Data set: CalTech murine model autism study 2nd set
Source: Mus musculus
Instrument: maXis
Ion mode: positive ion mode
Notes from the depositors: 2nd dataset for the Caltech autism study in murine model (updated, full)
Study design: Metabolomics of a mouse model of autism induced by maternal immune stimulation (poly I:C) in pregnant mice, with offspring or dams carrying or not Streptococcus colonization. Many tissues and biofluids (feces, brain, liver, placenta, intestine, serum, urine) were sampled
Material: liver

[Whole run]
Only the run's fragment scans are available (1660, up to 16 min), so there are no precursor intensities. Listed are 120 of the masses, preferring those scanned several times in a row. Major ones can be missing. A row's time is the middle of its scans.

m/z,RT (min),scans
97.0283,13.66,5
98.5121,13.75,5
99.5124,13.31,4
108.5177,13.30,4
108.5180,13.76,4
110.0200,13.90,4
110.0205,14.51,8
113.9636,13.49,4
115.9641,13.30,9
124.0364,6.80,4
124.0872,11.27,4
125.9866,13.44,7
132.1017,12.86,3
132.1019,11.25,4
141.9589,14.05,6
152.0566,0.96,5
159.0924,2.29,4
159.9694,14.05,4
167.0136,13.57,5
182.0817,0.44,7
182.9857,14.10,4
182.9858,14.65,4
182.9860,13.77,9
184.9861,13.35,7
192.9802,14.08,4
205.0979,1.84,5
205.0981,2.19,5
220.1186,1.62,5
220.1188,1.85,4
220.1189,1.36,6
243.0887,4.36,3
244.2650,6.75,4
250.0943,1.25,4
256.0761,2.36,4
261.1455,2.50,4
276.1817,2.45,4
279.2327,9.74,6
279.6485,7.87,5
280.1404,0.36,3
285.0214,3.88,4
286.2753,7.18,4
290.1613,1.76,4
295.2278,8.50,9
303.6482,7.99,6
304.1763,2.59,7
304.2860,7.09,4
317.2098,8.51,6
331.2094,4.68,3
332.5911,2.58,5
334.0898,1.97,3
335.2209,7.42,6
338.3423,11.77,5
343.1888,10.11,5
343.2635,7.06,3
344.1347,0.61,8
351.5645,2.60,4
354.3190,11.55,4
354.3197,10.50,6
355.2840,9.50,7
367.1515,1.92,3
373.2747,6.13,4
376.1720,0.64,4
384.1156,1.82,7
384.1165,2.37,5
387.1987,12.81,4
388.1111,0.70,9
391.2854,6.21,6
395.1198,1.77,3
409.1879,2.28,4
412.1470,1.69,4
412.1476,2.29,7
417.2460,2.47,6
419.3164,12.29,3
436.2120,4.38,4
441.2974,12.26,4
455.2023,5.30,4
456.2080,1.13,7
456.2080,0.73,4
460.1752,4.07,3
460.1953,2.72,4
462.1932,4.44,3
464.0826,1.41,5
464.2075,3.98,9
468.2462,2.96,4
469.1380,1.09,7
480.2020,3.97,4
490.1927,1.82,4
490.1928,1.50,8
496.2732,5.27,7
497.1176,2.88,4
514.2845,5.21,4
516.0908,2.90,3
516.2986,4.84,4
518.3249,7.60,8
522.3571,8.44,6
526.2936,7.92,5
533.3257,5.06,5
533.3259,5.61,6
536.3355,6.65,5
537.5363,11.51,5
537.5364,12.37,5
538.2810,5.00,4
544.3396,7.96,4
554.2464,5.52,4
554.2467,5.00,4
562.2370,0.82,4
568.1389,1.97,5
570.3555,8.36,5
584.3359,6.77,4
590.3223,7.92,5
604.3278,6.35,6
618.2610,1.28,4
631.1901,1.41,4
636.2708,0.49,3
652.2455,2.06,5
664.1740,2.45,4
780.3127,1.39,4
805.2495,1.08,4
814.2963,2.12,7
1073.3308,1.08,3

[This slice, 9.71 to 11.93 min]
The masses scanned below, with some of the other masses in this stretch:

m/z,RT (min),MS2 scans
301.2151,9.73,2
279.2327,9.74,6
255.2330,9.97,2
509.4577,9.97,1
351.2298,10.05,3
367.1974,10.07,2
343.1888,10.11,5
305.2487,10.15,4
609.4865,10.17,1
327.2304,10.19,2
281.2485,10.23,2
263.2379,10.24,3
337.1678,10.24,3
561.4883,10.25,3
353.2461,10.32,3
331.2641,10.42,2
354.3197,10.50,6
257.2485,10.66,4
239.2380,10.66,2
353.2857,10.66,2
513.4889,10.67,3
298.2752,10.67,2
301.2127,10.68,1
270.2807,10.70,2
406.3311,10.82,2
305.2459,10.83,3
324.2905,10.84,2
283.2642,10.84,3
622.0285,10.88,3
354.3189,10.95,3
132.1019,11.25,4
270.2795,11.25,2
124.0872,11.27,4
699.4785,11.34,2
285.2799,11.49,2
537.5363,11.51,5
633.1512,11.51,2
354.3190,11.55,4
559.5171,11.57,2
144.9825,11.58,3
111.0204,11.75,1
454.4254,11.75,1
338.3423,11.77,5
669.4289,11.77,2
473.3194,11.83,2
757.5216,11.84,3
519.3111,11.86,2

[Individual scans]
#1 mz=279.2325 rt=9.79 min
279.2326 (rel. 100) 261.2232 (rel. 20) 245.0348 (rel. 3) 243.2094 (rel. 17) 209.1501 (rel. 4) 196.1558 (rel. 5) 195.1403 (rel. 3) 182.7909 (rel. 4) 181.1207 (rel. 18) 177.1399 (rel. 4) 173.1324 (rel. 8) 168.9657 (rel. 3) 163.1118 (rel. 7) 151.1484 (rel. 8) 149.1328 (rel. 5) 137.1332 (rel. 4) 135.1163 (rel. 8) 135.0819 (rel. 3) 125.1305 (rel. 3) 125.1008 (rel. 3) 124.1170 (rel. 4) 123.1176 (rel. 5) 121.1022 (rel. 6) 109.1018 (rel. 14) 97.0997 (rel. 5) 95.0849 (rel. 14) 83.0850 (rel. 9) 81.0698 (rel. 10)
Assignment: Ion formula C18H31O2+; adduct and structure open.
Fragment ions: 279.2326: C18H31O2+ (precursor); 261.2232: C18H29O+ loss of H2O; 163.1118: C11H15O+; 151.1484: C11H19+; 149.1328: C11H17+; 137.1332: C10H17+; 135.1163: C10H15+; 135.0819: C9H11O+; 123.1176: C9H15+; 121.1022: C9H13+; 109.1018: C8H13+; 95.0849: C7H11+; 83.0850: C6H11+; 81.0698: C6H9+

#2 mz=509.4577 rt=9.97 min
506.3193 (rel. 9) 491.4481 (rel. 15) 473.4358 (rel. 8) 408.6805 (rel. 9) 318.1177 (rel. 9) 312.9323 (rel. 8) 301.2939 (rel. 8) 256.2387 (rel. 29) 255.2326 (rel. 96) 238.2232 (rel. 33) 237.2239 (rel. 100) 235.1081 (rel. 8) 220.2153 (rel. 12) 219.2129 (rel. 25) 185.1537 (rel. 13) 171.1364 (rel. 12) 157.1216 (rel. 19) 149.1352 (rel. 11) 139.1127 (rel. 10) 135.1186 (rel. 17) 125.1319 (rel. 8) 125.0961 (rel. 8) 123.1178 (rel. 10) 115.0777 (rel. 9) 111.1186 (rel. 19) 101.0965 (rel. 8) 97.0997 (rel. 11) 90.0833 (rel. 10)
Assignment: Ion formula C32H61O4+; adduct and structure open.
Fragment ions: 491.4481: C32H59O3+ loss of H2O; 473.4358: C32H57O2+ loss of 2 H2O; 255.2326: C16H31O2+; 237.2239: C16H29O+; 219.2129: C16H27+; 185.1537: C11H21O2+; 157.1216: C9H17O2+; 139.1127: C9H15O+; 125.1319: C9H17+; 125.0961: C8H13O+; 123.1178: C9H15+; 101.0965: C6H13O+

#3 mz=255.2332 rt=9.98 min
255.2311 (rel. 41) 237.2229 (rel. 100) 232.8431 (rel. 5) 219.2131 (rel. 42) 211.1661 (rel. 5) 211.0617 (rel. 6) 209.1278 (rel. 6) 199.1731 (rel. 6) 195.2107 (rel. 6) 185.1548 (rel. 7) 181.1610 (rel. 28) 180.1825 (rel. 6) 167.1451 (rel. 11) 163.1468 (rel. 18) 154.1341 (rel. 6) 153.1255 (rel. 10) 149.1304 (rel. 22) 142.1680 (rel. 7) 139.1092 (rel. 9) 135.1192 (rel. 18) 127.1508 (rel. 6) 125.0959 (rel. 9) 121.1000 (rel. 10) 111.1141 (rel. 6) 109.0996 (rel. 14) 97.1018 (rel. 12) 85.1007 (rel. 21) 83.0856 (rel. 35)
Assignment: Ion formula C16H31O2+; adduct and structure open.
Fragment ions: 255.2311: C16H31O2+ (precursor); 237.2229: C16H29O+ loss of H2O; 219.2131: C16H27+ loss of 2 H2O; 195.2107: C14H27+ loss of C2H4O2; 185.1548: C11H21O2+ loss of C5H10; 125.0959: C8H13O+; 97.1018: C7H13+; 85.1007: C6H13+; 83.0856: C6H11+

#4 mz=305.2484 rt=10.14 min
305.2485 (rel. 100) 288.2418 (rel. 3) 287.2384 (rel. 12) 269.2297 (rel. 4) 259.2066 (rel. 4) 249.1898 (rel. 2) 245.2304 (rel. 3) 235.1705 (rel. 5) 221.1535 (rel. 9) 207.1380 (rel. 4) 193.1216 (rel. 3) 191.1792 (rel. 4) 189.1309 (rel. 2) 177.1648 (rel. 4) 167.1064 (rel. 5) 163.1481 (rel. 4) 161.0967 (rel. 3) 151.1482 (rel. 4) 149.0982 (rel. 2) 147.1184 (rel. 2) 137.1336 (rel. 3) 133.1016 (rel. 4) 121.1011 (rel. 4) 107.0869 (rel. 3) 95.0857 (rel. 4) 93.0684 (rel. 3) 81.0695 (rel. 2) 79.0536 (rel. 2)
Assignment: [M+H]+ of FA 20:4, C20H32O2; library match, given at the level the spectrum supports. Double-bond position and branching are not determined.
Fragment ions: 305.2485: C20H33O2+ (precursor); 287.2384: C20H31O+ loss of H2O; 259.2066: C18H27O+ loss of C2H6O; 235.1705: C15H23O2+ loss of C5H10; 221.1535: C14H21O2+ loss of C6H12; 207.1380: C13H19O2+ loss of C7H14; 193.1216: C12H17O2+; 191.1792: C14H23+; 177.1648: C13H21+; 167.1064: C10H15O2+; 163.1481: C12H19+; 161.0967: C11H13O+; 151.1482: C11H19+; 147.1184: C11H15+; 137.1336: C10H17+; 133.1016: C10H13+; 121.1011: C9H13+; 107.0869: C8H11+; 95.0857: C7H11+; 81.0695: C6H9+; 79.0536: C6H7+

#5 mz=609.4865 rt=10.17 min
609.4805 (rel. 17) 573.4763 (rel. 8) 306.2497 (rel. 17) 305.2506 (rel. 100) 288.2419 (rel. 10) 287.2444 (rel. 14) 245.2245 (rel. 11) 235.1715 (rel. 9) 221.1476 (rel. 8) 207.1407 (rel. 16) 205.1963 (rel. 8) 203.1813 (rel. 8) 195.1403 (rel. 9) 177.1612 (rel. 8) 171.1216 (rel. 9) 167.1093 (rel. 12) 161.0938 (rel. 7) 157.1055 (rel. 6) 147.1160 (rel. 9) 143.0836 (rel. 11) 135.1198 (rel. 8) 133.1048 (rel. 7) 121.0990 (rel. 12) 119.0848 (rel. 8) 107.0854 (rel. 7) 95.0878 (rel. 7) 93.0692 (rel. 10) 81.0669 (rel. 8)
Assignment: Appears at about the same time as scan 4, and the two masses fit one molecule, C20H32O2, as [M+H]+ there and [2M+H]+ here. So this ion is probably C40H65O4+.
Fragment ions: 305.2506: C20H33O2+; 235.1715: C15H23O2+; 205.1963: C15H25+; 203.1813: C15H23+; 119.0848: C9H11+; 107.0854: C8H11+; 93.0692: C7H9+

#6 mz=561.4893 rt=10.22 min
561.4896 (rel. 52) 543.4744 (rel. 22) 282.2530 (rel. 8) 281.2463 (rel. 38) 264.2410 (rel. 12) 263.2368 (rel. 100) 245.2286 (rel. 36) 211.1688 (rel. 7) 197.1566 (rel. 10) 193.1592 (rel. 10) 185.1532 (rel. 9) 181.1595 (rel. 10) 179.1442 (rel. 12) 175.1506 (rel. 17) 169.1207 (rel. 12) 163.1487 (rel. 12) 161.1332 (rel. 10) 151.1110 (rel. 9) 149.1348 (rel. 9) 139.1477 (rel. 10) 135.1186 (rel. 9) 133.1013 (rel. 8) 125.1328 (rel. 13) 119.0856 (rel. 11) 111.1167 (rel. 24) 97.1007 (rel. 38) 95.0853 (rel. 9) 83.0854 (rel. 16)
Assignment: Ion formula C36H65O4+; adduct and structure open.
Fragment ions: 561.4896: C36H65O4+ (precursor); 281.2463: C18H33O2+; 263.2368: C18H31O+; 245.2286: C18H29+; 211.1688: C13H23O2+; 193.1592: C13H21O+; 185.1532: C11H21O2+; 181.1595: C12H21O+; 179.1442: C12H19O+; 163.1487: C12H19+; 161.1332: C12H17+; 151.1110: C10H15O+; 139.1477: C10H19+; 133.1013: C10H13+; 125.1328: C9H17+; 119.0856: C9H11+; 111.1167: C8H15+; 97.1007: C7H13+; 95.0853: C7H11+; 83.0854: C6H11+

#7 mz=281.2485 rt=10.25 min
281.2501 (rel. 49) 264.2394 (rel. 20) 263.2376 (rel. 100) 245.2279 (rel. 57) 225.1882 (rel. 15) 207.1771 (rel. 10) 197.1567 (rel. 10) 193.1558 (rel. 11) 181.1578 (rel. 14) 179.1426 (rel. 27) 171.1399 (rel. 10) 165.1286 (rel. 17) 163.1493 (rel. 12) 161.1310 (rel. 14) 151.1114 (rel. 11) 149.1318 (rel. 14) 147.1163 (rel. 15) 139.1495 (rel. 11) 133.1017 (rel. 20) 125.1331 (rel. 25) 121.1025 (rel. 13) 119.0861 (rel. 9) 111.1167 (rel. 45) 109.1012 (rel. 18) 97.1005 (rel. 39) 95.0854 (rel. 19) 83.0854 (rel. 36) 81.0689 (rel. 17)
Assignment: Ion formula C18H33O2+; adduct and structure open. Class: Fatty Acyls.
Fragment ions: 281.2501: C18H33O2+ (precursor); 263.2376: C18H31O+ loss of H2O; 245.2279: C18H29+ loss of 2 H2O; 179.1426: C12H19O+; 171.1399: C10H19O2+; 165.1286: C11H17O+; 163.1493: C12H19+; 151.1114: C10H15O+; 149.1318: C11H17+; 147.1163: C11H15+; 139.1495: C10H19+; 133.1017: C10H13+; 125.1331: C9H17+; 121.1025: C9H13+; 119.0861: C9H11+; 111.1167: C8H15+; 109.1012: C8H13+; 97.1005: C7H13+; 95.0854: C7H11+; 83.0854: C6H11+; 81.0689: C6H9+

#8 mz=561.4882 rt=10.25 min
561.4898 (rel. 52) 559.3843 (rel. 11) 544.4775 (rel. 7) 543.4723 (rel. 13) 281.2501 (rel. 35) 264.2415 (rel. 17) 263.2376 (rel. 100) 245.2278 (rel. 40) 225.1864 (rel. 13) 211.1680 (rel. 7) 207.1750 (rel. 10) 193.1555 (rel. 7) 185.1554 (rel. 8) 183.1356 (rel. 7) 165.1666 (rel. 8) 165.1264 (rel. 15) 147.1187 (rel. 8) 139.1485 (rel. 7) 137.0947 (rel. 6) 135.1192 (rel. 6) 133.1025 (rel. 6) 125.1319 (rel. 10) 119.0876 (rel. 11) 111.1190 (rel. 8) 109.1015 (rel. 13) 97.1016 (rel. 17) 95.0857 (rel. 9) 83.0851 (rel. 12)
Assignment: Ion formula C36H65O4+; adduct and structure open. Class: Fatty Acyls.
Fragment ions: 561.4898: C36H65O4+ (precursor); 281.2501: C18H33O2+; 263.2376: C18H31O+; 245.2278: C18H29+; 225.1864: C14H25O2+; 207.1750: C14H23O+; 185.1554: C11H21O2+; 139.1485: C10H19+; 133.1025: C10H13+; 125.1319: C9H17+; 109.1015: C8H13+; 97.1016: C7H13+; 95.0857: C7H11+; 83.0851: C6H11+

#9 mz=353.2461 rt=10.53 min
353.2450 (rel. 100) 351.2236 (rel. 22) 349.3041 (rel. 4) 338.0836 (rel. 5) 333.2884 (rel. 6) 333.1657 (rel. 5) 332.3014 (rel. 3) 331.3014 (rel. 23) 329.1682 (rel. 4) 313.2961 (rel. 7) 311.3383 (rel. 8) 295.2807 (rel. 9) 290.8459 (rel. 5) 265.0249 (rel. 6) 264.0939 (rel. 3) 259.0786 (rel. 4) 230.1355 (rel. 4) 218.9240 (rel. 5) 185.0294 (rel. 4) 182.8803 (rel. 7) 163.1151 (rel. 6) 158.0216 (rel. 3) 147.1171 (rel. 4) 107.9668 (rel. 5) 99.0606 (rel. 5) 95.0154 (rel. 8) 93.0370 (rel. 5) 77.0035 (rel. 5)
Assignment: Ion formula probably C22H34NaO2+. Another ion of the same compound would help confirm this.

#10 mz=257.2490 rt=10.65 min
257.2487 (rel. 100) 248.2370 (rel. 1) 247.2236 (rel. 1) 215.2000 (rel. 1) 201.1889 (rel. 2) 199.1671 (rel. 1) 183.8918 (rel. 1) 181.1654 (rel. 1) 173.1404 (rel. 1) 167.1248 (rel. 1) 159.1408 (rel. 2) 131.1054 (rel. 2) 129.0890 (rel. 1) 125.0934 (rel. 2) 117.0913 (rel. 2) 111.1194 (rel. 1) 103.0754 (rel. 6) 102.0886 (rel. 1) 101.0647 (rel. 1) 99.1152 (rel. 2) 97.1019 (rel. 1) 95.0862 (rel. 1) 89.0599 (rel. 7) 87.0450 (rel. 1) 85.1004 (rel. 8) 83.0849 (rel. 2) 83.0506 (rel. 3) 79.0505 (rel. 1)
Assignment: Ion formula C16H33O2+; adduct and structure open. May be an in-source fragment.
Fragment ions: 257.2487: C16H33O2+ (precursor); 215.2000: C13H27O2+ loss of C3H6; 117.0913: C6H13O2+; 103.0754: C5H11O2+; 97.1019: C7H13+; 95.0862: C7H11+; 87.0450: C4H7O2+; 85.1004: C6H13+; 83.0849: C6H11+; 83.0506: C5H7O+

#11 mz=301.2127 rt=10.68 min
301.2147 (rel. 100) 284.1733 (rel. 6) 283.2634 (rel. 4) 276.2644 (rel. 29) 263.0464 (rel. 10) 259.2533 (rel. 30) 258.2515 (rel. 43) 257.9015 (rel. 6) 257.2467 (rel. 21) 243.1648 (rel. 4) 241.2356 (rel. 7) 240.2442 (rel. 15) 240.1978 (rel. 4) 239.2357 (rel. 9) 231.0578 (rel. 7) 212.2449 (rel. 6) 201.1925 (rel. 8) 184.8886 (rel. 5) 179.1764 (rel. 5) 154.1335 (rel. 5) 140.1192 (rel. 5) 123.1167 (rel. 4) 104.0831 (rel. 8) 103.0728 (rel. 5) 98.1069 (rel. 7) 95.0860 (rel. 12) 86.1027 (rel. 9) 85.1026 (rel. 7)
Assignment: Low-mass fragments fit 95.0860 C7H11+, 85.1026 C6H13+.

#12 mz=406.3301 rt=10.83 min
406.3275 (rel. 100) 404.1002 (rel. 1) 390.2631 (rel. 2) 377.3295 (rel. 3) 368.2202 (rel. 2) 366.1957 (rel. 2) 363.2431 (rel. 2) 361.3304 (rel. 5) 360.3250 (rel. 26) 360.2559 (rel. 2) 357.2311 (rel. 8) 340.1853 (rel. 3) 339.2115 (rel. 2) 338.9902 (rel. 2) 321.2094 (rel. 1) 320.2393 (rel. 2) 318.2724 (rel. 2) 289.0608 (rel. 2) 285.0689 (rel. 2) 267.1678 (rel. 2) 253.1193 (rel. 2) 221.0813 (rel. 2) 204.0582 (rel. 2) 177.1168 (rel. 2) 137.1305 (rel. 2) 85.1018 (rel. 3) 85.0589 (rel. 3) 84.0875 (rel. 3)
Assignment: Ion formula C23H45NNaO3+; adduct and structure open. Another ion of the same compound would help confirm this.
Fragment ions: 406.3275: C23H45NNaO3+ (precursor); 360.3250: C22H43NNaO+ loss of CH2O2; 85.1018: C6H13+

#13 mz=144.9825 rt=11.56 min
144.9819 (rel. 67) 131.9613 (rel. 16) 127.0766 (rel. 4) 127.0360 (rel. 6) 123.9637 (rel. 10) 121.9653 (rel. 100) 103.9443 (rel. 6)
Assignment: Reads as inorganic or metal-containing ion.

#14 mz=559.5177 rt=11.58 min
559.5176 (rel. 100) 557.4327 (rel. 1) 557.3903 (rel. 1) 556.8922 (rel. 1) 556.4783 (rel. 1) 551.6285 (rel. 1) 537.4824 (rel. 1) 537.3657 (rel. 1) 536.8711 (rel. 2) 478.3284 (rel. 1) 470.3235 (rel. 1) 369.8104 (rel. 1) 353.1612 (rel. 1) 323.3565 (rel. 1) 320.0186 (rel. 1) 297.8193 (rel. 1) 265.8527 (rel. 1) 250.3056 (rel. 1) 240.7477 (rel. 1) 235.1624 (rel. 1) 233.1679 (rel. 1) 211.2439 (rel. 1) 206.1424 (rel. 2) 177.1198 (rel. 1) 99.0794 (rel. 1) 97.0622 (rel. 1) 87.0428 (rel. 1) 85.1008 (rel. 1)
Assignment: Ion formula C34H68N2NaO2+; adduct and structure open. Another ion of the same compound would help confirm this.

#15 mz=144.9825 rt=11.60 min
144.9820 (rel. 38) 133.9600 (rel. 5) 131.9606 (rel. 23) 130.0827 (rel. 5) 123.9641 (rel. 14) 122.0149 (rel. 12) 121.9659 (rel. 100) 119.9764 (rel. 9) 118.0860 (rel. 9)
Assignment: Reads as inorganic or metal-containing ion.

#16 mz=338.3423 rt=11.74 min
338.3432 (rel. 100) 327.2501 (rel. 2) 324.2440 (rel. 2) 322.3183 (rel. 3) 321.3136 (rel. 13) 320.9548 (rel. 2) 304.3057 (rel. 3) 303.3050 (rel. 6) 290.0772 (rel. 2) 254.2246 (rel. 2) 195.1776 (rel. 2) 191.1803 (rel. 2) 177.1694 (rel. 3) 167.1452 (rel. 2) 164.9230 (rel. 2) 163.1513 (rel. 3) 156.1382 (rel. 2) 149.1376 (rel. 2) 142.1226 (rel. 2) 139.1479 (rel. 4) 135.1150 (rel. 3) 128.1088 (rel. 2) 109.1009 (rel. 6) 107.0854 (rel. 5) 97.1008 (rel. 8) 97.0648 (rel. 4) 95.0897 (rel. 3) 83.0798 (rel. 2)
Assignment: Ion formula C22H44NO+; adduct and structure open.

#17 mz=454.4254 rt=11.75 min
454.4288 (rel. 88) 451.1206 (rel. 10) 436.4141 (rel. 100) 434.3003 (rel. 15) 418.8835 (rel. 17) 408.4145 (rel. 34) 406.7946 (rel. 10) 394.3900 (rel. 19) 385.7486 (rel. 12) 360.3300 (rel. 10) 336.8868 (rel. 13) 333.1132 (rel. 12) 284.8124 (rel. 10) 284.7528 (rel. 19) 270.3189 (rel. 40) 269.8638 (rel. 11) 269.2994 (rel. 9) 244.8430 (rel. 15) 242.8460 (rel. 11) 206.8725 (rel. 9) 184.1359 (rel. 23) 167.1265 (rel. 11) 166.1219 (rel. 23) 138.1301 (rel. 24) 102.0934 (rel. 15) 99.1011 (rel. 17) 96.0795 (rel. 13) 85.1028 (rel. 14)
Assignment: Ion formula C28H56NO3+; adduct and structure open.

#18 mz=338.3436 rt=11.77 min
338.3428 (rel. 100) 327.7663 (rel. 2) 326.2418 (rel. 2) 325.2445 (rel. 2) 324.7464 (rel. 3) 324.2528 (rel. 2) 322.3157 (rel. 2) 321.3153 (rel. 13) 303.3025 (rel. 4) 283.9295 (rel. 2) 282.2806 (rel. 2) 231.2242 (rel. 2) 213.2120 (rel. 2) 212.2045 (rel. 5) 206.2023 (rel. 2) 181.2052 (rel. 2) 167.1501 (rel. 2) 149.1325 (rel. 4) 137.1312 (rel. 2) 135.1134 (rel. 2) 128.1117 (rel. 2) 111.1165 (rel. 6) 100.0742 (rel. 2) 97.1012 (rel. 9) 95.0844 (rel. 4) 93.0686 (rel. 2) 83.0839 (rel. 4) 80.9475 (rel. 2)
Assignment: Likely the lipid FA 22:1 amide (C22H43NO, [M+H]+).

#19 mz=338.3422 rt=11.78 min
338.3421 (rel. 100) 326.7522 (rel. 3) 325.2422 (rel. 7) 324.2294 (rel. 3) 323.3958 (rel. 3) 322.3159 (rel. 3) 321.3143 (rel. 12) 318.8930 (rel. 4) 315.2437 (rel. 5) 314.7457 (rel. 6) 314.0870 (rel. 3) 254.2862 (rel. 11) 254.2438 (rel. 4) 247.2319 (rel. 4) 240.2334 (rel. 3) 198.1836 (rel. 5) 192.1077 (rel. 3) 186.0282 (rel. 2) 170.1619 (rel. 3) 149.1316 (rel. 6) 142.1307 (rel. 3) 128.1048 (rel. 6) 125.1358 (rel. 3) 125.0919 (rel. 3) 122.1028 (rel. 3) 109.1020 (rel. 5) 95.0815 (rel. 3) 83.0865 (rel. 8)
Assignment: Ion formula probably C22H44NO+.

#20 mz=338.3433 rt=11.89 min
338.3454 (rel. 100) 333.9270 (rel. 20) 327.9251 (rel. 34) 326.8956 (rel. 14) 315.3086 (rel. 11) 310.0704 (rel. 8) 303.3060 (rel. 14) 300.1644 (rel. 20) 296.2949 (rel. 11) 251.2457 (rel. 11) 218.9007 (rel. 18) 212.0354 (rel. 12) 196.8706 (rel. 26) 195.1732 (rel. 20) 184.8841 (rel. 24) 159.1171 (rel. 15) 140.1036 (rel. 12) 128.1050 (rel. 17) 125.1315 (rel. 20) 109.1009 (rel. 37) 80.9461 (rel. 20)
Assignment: Ion formula probably C22H44NO+. This scan alone may not settle the call.

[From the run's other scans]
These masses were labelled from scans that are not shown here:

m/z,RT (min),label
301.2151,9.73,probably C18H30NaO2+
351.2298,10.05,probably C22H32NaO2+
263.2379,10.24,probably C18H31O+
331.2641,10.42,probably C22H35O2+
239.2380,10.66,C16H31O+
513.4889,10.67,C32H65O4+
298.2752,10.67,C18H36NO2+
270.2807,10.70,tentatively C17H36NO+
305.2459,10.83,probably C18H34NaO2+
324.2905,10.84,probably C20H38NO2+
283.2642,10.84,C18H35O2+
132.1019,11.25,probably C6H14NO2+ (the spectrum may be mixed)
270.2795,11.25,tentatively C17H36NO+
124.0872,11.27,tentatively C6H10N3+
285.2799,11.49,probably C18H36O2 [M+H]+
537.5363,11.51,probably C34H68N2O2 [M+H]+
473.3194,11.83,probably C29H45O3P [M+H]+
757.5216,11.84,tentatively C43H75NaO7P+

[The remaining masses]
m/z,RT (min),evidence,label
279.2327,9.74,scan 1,C18H31O2+
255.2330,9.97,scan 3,C16H31O2+
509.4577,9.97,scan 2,C32H61O4+
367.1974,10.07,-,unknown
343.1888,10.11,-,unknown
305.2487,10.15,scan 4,"putatively FA 20:4, C20H32O2 [M+H]+"
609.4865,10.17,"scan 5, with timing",probably [2M+H]+ of the molecule that gives 305.2487 (putatively FA 20:4)
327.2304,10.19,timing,probably [M+Na]+ of the molecule that gives 305.2487 (putatively FA 20:4)
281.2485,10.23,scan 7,C18H33O2+
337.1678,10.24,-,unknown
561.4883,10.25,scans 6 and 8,C36H65O4+
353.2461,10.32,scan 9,tentatively C22H34NaO2+
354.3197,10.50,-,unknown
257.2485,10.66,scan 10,C16H33O2+
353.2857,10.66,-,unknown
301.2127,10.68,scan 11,unknown
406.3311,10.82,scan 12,probably C23H45NNaO3+
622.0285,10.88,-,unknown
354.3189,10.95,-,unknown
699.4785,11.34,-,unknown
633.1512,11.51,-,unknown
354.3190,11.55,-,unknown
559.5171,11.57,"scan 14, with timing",probably [M+Na]+ of the molecule that gives 537.5363 (C34H68N2O2)
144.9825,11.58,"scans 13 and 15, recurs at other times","probably an inorganic or metal-containing ion (perhaps background, or a peak's tail)"
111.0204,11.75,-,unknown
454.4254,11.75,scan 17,probably C28H56NO3+
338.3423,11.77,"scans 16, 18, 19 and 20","likely FA 22:1 amide, C22H43NO [M+H]+, usually a lab contaminant"
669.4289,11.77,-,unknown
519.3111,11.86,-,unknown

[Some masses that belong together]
- At 10.15 min, 3 masses probably come from one molecule, putatively FA 20:4 (C20H32O2): 305.2487 [M+H]+, 327.2304 [M+Na]+ and 609.4865 [2M+H]+.
- At 11.51 min, 2 masses probably come from one molecule, C34H68N2O2: 537.5363 [M+H]+ and 559.5171 [M+Na]+.